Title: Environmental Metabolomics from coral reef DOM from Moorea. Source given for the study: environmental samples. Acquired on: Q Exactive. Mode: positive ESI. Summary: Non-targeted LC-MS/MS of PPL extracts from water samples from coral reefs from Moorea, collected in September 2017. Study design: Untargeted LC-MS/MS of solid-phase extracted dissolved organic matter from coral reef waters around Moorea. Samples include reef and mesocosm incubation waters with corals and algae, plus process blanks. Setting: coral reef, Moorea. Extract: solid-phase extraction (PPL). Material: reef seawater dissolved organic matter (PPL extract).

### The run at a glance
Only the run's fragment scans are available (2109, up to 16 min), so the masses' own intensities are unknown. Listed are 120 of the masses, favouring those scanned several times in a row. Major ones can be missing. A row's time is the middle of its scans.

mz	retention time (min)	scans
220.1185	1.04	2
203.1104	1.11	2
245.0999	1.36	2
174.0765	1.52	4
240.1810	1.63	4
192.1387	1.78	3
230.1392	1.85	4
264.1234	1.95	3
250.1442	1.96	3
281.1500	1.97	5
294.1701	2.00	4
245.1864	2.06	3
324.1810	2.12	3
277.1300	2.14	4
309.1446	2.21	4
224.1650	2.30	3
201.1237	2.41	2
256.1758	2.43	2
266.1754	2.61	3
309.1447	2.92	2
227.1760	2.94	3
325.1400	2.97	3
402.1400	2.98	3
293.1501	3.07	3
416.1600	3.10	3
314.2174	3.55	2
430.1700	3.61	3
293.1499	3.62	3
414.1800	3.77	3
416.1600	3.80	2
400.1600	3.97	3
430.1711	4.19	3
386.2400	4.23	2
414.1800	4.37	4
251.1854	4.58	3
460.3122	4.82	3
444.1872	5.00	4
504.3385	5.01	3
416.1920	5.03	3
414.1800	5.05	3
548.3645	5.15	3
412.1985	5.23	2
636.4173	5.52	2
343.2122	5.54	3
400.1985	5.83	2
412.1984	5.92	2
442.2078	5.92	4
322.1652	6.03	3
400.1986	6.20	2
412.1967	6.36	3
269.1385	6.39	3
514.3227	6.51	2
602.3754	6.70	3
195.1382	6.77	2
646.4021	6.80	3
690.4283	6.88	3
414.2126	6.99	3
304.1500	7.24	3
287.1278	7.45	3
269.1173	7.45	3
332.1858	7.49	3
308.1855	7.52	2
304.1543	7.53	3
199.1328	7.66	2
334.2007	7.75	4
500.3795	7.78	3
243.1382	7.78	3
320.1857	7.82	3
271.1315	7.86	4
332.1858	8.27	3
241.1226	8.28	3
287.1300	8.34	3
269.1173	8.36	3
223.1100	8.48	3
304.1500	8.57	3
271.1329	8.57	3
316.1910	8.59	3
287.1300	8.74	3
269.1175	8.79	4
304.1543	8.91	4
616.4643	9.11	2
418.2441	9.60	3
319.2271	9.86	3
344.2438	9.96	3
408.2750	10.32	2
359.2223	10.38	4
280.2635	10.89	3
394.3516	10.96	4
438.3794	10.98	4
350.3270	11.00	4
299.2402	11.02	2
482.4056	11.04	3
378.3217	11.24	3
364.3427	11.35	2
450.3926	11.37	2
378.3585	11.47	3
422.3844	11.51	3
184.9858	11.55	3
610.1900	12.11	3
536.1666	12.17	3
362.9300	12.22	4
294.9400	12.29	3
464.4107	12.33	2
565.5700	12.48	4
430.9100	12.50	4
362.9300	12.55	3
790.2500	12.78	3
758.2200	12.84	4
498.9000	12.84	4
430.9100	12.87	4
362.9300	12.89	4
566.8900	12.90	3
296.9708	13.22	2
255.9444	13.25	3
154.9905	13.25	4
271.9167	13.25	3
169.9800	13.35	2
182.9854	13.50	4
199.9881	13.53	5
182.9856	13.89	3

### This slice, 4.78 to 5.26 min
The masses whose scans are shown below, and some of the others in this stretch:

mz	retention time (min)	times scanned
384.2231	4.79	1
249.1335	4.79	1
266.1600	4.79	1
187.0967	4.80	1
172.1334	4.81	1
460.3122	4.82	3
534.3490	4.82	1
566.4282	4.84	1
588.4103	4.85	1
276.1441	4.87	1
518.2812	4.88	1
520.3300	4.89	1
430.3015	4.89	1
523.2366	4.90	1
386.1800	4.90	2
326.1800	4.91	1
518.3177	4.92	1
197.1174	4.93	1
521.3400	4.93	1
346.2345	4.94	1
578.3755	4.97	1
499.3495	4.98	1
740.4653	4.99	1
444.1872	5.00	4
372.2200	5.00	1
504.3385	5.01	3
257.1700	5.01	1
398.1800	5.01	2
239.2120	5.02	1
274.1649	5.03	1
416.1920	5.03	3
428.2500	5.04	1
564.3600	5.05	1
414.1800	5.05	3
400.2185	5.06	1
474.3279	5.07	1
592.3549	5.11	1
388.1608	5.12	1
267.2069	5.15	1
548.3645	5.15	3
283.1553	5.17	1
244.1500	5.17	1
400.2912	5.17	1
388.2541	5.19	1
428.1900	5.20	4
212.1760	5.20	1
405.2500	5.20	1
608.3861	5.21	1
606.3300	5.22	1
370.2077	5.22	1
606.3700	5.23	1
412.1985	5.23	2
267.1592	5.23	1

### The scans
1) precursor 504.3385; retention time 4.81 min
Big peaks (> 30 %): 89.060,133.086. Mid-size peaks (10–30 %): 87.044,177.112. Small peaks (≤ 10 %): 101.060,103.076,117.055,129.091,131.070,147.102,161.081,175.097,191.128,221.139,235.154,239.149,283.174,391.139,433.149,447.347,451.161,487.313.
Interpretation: [M+NH4]+ of C22H46O11; best candidate, uncertain: CCOCCOCCOCCOCCOCCOCCOCCOCCOCCOCCO. (p = 0.62). Class: Organooxygen compounds.
Peak assignments:
  87.044 C4H7O2+
  89.060 C4H9O2+
  103.076 C5H11O2+
  117.055 C5H9O3+
  131.070 C6H11O3+
  133.086 C6H13O3+
  147.102 C7H15O3+
  177.112 C8H17O4+
  487.313 C22H47O11+ (loss of NH3)
Candidates for C22H46O11 [M+NH4]+, with the chance of each:
  CCOCCOCCOCCOCCOCCOCCOCCOCCOCCOCCO: 0.62
  OCCOCCOCCOCCOCCCCOCCOCCOCCOCCOCCO: 0.03
  none of these: 0.35

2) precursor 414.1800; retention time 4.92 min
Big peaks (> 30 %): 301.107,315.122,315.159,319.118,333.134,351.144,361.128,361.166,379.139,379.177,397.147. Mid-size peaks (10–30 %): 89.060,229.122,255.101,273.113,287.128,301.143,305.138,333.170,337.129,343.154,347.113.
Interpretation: Likely metal adduct ion. (p = 0.74)

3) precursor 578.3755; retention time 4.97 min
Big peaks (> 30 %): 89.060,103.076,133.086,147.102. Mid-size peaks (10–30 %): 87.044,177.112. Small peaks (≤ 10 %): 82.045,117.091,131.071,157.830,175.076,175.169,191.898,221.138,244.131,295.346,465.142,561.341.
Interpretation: [M+NH4]+ of C25H52O13; best candidate, uncertain: COCCOCCOCCOCCOCCOCCOCCOCCOCCOCCOCCOCCO. (p = 0.70). Class: Organooxygen compounds.
Peak assignments:
  87.044 C4H7O2+
  89.060 C4H9O2+
  103.076 C5H11O2+
  131.071 C6H11O3+
  133.086 C6H13O3+
  147.102 C7H15O3+
  177.112 C8H17O4+
Candidates for C25H52O13 [M+NH4]+, with the chance of each:
  COCCOCCOCCOCCOCCOCCOCCOCCOCCOCCOCCOCCO: 0.70
  none of these: 0.30

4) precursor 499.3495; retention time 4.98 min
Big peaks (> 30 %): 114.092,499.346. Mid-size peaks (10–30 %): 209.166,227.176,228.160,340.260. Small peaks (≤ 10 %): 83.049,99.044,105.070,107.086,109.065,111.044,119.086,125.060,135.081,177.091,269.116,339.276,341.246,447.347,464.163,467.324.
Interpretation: Tentative composition C25H47N4O6+. (p = 0.54).
Peak assignments:
  83.049 C5H7O+
  99.044 C5H7O2+
  105.070 C8H9+
  107.086 C8H11+
  109.065 C7H9O+
  111.044 C6H7O2+
  114.092 C6H12NO+
  119.086 C9H11+
  125.060 C7H9O2+
  135.081 C9H11O+
  177.091 C11H13O2+
  209.166 C12H21N2O+
  227.176 C12H23N2O2+
  228.160 C12H22NO3+
  339.276 C18H35N4O2+
  340.260 C18H34N3O3+
  467.324 C24H43N4O5+ (loss of CH4O)
  499.346 C25H47N4O6+ precursor

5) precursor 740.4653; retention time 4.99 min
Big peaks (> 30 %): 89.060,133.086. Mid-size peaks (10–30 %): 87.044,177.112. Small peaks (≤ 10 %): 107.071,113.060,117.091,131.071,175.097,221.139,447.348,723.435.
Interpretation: [M+NH4]+ of C32H66O17, probably HO-PEG16-OH, OCCOCCOCCOCCOCCOCCOCCOCCOCCOCCOCCOCCOCCOCCOCCOCCO. (p = 0.84). Class: Organooxygen compounds.
Peak assignments:
  87.044 C4H7O2+
  89.060 C4H9O2+ (piece *CCOCCO)
  131.071 C6H11O3+
  133.086 C6H13O3+ (piece *CCOCCOCCO)
  177.112 C8H17O4+ (piece *CCOCCOCCOCCO)
Candidates for C32H66O17 [M+NH4]+, with the chance of each:
  HO-PEG16-OH, OCCOCCOCCOCCOCCOCCOCCOCCOCCOCCOCCOCCOCCOCCOCCOCCO: 0.84
  none of these: 0.16

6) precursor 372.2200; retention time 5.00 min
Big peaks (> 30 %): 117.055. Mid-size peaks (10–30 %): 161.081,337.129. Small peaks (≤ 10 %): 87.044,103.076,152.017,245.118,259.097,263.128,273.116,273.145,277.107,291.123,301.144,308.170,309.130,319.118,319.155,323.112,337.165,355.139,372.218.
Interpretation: Tentative composition C22H30NO4+. (p = 0.69).
Peak assignments:
  103.076 C5H11O2+
  117.055 C5H9O3+
  161.081 C7H13O4+
  263.128 C15H19O4+
  372.218 C22H30NO4+ precursor

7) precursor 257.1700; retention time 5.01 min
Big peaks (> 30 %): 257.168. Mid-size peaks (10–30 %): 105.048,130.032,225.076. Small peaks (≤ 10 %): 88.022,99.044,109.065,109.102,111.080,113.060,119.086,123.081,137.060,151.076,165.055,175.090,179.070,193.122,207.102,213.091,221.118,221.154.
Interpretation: By mass alone: 123.081 C8H11O+, 111.080 C7H11O+, 109.102 C8H13+, 109.065 C7H9O+.

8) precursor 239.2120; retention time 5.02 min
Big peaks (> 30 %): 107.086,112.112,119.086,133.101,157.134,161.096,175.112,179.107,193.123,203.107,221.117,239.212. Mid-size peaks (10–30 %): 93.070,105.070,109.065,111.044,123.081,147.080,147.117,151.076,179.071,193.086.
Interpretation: By mass alone: 157.134 C8H17N2O+, 123.081 C8H11O+, 112.112 C7H14N+, 109.065 C7H9O+, 107.086 C8H11+, 93.070 C7H9+.

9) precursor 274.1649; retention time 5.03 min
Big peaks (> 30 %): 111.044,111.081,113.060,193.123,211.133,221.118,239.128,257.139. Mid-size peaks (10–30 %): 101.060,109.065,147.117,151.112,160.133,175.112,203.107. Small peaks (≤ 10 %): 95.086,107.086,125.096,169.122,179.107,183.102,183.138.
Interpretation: Composition C13H24NO5+; not identified further. (p = 1.00).
Peak assignments:
  95.086 C7H11+
  101.060 C5H9O2+
  107.086 C8H11+
  109.065 C7H9O+
  111.044 C6H7O2+
  111.081 C7H11O+
  113.060 C6H9O2+
  125.096 C8H13O+
  147.117 C11H15+
  151.112 C10H15O+
  160.133 C8H18NO2+
  169.122 C10H17O2+
  175.112 C12H15O+
  179.107 C11H15O2+
  183.102 C10H15O3+ (loss of C3H9NO2)
  183.138 C11H19O2+ (loss of C2H5NO3)
  193.123 C12H17O2+
  203.107 C13H15O2+
  211.133 C12H19O3+ (loss of CH5NO2)
  221.118 C13H17O3+ (loss of 2 H2O + NH3)
  239.128 C13H19O4+ (loss of H2O + NH3)
  257.139 C13H21O5+ (loss of NH3)

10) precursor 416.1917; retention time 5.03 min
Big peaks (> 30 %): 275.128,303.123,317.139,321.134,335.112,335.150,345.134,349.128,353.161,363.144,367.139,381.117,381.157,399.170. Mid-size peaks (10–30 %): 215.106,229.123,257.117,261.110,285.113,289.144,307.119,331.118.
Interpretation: Ion C19H30NO9+, likely [M+NH4]+ of C19H26O9; structure open. (p = 0.95).
Peak assignments:
  215.106 C14H15O2+
  257.117 C16H17O3+
  275.128 C16H19O4+
  285.113 C17H17O4+
  289.144 C17H21O4+
  303.123 C17H19O5+
  307.119 C16H19O6+
  317.139 C18H21O5+
  321.134 C17H21O6+
  331.118 C18H19O6+
  335.112 C17H19O7+
  335.150 C18H23O6+
  345.134 C19H21O6+
  349.128 C18H21O7+
  363.144 C19H23O7+ (loss of 2 H2O + NH3)
  367.139 C18H23O8+

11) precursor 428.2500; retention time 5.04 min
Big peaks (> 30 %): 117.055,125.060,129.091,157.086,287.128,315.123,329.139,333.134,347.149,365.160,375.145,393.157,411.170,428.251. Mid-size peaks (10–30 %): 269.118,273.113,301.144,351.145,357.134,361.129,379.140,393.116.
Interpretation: Ion C18H38NO10+, likely [M+NH4]+ of C18H34O10; structure open. Much of the strong signal is not assigned to this ion.

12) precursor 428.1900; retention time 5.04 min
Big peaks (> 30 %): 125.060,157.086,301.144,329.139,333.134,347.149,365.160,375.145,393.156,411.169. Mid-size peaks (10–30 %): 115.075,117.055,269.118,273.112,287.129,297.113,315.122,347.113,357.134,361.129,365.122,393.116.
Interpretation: Ion C20H30NO9+, likely [M+NH4]+ of C20H26O9; structure open. (p = 0.97).
Peak assignments:
  115.075 C6H11O2+
  117.055 C5H9O3+
  125.060 C7H9O2+
  157.086 C8H13O3+
  269.118 C17H17O3+
  287.129 C17H19O4+
  297.113 C18H17O4+
  301.144 C18H21O4+
  315.122 C18H19O5+
  329.139 C19H21O5+
  333.134 C18H21O6+
  347.113 C18H19O7+
  347.149 C19H23O6+
  357.134 C20H21O6+
  361.129 C19H21O7+
  365.160 C19H25O7+ (loss of CH5NO2)
  375.145 C20H23O7+ (loss of 2 H2O + NH3)

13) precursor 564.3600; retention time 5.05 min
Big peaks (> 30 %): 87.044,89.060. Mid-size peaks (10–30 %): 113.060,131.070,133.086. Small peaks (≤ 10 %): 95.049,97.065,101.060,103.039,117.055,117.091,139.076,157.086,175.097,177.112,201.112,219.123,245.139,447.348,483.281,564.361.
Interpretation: [M+NH4]+ of C24H50O13, probably dodecaethylene glycol, OCCOCCOCCOCCOCCOCCOCCOCCOCCOCCOCCOCCO. (p = 0.86). Class: Organooxygen compounds.
Peak assignments:
  87.044 C4H7O2+
  89.060 C4H9O2+ (piece *CCOCCO)
  95.049 C6H7O+
  113.060 C6H9O2+
  117.091 C6H13O2+
  131.070 C6H11O3+
  133.086 C6H13O3+ (piece *CCOCCOCCO)
  157.086 C8H13O3+
  175.097 C8H15O4+
  177.112 C8H17O4+ (piece *CCOCCOCCOCCO)
  564.361 C24H54NO13+ precursor
Candidates for C24H50O13 [M+NH4]+, with the chance of each:
  dodecaethylene glycol, OCCOCCOCCOCCOCCOCCOCCOCCOCCOCCOCCOCCO: 0.86
  none of these: 0.14

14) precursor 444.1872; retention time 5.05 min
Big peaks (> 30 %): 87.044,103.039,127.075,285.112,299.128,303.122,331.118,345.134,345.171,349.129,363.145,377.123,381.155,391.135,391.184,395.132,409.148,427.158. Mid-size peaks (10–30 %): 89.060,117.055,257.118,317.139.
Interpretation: Composition C20H30NO10+; not identified further. (p = 1.00).
Peak assignments:
  87.044 C4H7O2+
  89.060 C4H9O2+
  103.039 C4H7O3+
  117.055 C5H9O3+
  127.075 C7H11O2+
  285.112 C17H17O4+
  299.128 C18H19O4+
  303.122 C17H19O5+
  317.139 C18H21O5+
  331.118 C18H19O6+
  345.134 C19H21O6+
  349.129 C18H21O7+
  363.145 C19H23O7+
  377.123 C19H21O8+
  381.155 C19H25O8+ (loss of CH5NO2)
  391.184 C17H29NO9+•

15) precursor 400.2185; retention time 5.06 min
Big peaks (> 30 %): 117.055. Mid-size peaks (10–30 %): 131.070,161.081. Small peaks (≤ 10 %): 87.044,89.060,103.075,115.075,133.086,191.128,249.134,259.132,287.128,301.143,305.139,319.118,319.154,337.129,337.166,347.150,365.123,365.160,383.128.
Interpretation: [M+NH4]+ of C16H30O10; a weak lead is COC(=O)COCCOCCOCCOCCOCCOCC(=O)OC or something close to it. (p = 0.51). Class: Carboxylic acids and derivatives.
Peak assignments:
  89.060 C4H9O2+
  117.055 C5H9O3+
  131.070 C6H11O3+
  133.086 C6H13O3+
  161.081 C7H13O4+
Candidates for C16H30O10 [M+NH4]+, with the chance of each:
  COC(=O)COCCOCCOCCOCCOCCOCC(=O)OC: 0.07
  O=C(O)CCOCCOCCOCCOCCOCCOCCC(=O)O: 0.07
  none of these: 0.86

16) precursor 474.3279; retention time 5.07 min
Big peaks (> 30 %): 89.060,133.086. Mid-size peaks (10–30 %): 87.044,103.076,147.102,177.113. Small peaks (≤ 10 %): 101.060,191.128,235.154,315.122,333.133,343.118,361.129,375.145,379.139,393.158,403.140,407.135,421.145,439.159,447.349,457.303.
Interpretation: Ion C21H48NO10+, likely [M+NH4]+ of C21H44O10; structure open. (p = 0.97). Class: Organooxygen compounds.
Peak assignments:
  87.044 C4H7O2+
  89.060 C4H9O2+
  101.060 C5H9O2+
  103.076 C5H11O2+
  133.086 C6H13O3+
  147.102 C7H15O3+
  177.113 C8H17O4+
  191.128 C9H19O4+
  457.303 C21H45O10+ (loss of NH3)

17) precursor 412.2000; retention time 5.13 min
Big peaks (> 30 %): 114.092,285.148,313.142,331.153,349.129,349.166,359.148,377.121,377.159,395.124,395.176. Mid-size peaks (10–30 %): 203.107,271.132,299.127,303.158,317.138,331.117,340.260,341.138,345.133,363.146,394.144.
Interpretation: By mass alone: 114.092 C6H12NO+.

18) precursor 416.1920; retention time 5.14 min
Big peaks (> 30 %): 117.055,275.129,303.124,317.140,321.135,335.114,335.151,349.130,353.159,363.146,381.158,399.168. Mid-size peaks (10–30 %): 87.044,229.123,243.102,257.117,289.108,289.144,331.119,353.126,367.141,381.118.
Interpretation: Composition C19H30NO9+; not identified further. Another ion of the same compound would help confirm this.

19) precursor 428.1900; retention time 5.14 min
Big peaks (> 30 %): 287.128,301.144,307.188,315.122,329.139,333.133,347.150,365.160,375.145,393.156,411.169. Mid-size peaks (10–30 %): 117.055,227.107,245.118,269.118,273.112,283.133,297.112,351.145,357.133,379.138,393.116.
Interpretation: Ion C20H30NO9+, likely [M+NH4]+ of C20H26O9; structure open. (p = 0.97).
Peak assignments:
  117.055 C5H9O3+
  227.107 C15H15O2+
  245.118 C15H17O3+
  269.118 C17H17O3+
  283.133 C18H19O3+
  287.128 C17H19O4+
  297.112 C18H17O4+
  301.144 C18H21O4+
  315.122 C18H19O5+
  329.139 C19H21O5+
  333.133 C18H21O6+
  347.150 C19H23O6+
  351.145 C18H23O7+ (loss of C2H7NO2)
  357.133 C20H21O6+
  365.160 C19H25O7+ (loss of CH5NO2)
  375.145 C20H23O7+ (loss of 2 H2O + NH3)
  379.138 C19H23O8+

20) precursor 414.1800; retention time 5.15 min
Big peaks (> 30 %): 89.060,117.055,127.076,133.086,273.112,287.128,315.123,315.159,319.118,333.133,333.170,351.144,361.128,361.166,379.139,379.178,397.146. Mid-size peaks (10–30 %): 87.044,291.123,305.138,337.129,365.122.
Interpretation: Likely metal adduct ion. This scan alone may not settle the call. (p = 0.73)

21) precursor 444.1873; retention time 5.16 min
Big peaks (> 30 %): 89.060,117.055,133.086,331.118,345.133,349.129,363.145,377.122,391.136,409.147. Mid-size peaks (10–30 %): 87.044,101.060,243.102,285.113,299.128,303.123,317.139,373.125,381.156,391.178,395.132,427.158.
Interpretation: Ion C20H30NO10+, likely [M+NH4]+ of C20H26O10; structure open. (p = 0.75).
Peak assignments:
  87.044 C4H7O2+
  89.060 C4H9O2+
  101.060 C5H9O2+
  117.055 C5H9O3+
  133.086 C6H13O3+
  243.102 C15H15O3+
  285.113 C17H17O4+
  299.128 C18H19O4+
  303.123 C17H19O5+
  317.139 C18H21O5+
  331.118 C18H19O6+
  345.133 C19H21O6+
  349.129 C18H21O7+
  363.145 C19H23O7+

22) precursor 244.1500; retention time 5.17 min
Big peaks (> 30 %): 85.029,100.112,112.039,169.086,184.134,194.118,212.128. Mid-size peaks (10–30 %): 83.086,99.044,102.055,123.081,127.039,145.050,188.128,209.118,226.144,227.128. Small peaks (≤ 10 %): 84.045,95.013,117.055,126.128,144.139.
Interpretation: By mass alone: 144.139 C8H18NO+, 83.086 C6H11+.

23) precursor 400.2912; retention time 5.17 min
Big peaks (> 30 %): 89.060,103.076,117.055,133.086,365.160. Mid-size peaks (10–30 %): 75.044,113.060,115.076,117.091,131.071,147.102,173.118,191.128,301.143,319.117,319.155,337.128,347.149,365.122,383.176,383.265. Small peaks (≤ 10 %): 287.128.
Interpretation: Ion C18H42NO8+, likely [M+NH4]+ of C18H38O8; structure open. (p = 0.95). Class: Organooxygen compounds.
Peak assignments:
  75.044 C3H7O2+
  89.060 C4H9O2+
  103.076 C5H11O2+
  113.060 C6H9O2+
  115.076 C6H11O2+
  117.055 C5H9O3+
  117.091 C6H13O2+
  131.071 C6H11O3+
  133.086 C6H13O3+
  147.102 C7H15O3+
  173.118 C9H17O3+
  191.128 C9H19O4+
  383.265 C18H39O8+ (loss of NH3)

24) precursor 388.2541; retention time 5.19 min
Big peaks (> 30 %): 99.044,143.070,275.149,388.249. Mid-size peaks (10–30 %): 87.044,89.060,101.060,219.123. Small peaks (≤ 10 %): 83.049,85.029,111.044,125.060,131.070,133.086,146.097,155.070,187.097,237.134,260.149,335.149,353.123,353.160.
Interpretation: By mass alone: 146.097 C10H12N+, 143.070 C7H11O3+, 133.086 C6H13O3+, 131.070 C6H11O3+, 125.060 C7H9O2+, 111.044 C6H7O2+, 101.060 C5H9O2+, 99.044 C5H7O2+, 89.060 C4H9O2+, 87.044 C4H7O2+, 85.029 C4H5O2+, 83.049 C5H7O+. Commonly read as 89.060 (polyethylene glycol unit), though other structures fit.

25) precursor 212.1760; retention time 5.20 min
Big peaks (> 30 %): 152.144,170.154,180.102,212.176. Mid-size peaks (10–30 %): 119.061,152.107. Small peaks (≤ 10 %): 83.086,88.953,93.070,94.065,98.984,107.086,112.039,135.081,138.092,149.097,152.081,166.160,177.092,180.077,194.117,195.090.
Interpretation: Ion C11H22N3O+, likely [M+H]+ of C11H21N3O; structure open. This scan alone may not settle the call. (p = 0.76).
Peak assignments:
  94.065 C6H8N+
  152.107 C9H14NO+ (loss of C2H8N2)
  152.144 C10H18N+ (loss of CH4N2O)
  170.154 C10H20NO+ (loss of CH2N2)
  212.176 C11H22N3O+ precursor

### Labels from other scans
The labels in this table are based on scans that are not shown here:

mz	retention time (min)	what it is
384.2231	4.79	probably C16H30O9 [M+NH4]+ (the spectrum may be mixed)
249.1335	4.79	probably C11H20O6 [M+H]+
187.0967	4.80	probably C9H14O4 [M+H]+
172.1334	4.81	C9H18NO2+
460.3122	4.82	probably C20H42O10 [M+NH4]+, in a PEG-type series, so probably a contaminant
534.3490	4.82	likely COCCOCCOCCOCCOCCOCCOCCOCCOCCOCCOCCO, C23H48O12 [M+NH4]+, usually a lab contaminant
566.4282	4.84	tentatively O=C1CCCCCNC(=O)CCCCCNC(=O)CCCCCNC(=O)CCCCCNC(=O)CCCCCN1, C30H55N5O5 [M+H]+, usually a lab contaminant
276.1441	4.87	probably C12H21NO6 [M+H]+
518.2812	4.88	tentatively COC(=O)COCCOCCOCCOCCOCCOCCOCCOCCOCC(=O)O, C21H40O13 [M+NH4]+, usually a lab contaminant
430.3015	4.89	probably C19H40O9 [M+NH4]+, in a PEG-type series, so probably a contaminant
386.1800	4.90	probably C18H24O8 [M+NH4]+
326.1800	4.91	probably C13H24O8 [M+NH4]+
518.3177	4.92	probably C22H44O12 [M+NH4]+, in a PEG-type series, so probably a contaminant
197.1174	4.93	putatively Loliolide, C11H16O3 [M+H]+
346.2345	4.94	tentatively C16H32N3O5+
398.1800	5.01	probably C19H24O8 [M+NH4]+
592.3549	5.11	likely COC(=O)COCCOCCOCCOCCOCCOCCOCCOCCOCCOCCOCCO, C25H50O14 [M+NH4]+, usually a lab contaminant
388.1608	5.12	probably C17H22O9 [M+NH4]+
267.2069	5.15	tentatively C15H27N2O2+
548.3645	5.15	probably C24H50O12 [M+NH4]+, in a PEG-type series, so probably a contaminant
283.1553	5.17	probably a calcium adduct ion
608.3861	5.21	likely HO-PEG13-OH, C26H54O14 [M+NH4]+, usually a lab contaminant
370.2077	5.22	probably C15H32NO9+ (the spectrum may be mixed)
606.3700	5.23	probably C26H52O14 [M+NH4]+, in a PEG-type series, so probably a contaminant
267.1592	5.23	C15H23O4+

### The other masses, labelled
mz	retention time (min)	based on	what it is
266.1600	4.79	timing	probably [M+NH4]+ of the molecule that gives 249.1335 (C11H20O6)
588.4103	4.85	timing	probably [M+Na]+ of the molecule that gives 566.4282 (C30H55N5O5), usually a lab contaminant
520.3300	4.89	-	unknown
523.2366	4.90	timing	probably [M+Na]+ of the molecule that gives 518.2812 (tentatively COC(=O)COCCOCCOCCOCCOCCOCCOCCOCCOCC(=O)O), usually a lab contaminant
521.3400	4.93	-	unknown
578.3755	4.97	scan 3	tentatively COCCOCCOCCOCCOCCOCCOCCOCCOCCOCCOCCOCCO, C25H52O13 [M+NH4]+, usually a lab contaminant
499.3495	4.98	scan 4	tentatively C25H47N4O6+
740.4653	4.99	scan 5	likely HO-PEG16-OH, C32H66O17 [M+NH4]+, usually a lab contaminant
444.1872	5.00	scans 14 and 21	probably C20H26O10 [M+NH4]+
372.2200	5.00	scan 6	tentatively C22H30NO4+
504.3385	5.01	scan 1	tentatively CCOCCOCCOCCOCCOCCOCCOCCOCCOCCOCCO, C22H46O11 [M+NH4]+, usually a lab contaminant
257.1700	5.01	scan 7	unknown
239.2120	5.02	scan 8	unknown
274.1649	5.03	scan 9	C13H24NO5+
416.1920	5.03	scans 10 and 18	probably C19H26O9 [M+NH4]+
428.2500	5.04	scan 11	probably C18H34O10 [M+NH4]+ (the spectrum may be mixed)
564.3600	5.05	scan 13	likely dodecaethylene glycol, C24H50O13 [M+NH4]+, usually a lab contaminant
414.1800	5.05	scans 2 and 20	probably a metal adduct ion
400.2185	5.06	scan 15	tentatively COC(=O)COCCOCCOCCOCCOCCOCC(=O)OC or an isomer, C16H30O10 [M+NH4]+, usually a lab contaminant
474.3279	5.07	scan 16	probably C21H44O10 [M+NH4]+, in a PEG-type series, so probably a contaminant
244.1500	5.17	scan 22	unknown
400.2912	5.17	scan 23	probably C18H38O8 [M+NH4]+
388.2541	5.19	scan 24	unknown
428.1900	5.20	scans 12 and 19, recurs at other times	probably C20H26O9 [M+NH4]+ (perhaps background, or a peak's tail)
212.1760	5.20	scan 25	probably C11H21N3O [M+H]+
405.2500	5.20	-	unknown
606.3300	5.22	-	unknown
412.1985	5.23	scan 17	unknown

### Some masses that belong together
- At 4.79 min, 2 masses probably come from one molecule, C11H20O6: 249.1335 [M+H]+ and 266.1600 [M+NH4]+.
- At 4.84 min, 2 masses probably come from one molecule, tentatively O=C1CCCCCNC(=O)CCCCCNC(=O)CCCCCNC(=O)CCCCCNC(=O)CCCCCN1 (C30H55N5O5), usually a lab contaminant: 566.4282 [M+H]+ and 588.4103 [M+Na]+.
- At 4.88 min, 2 masses probably come from one molecule, tentatively COC(=O)COCCOCCOCCOCCOCCOCCOCCOCCOCC(=O)O (C21H40O13), usually a lab contaminant: 518.2812 [M+NH4]+ and 523.2366 [M+Na]+.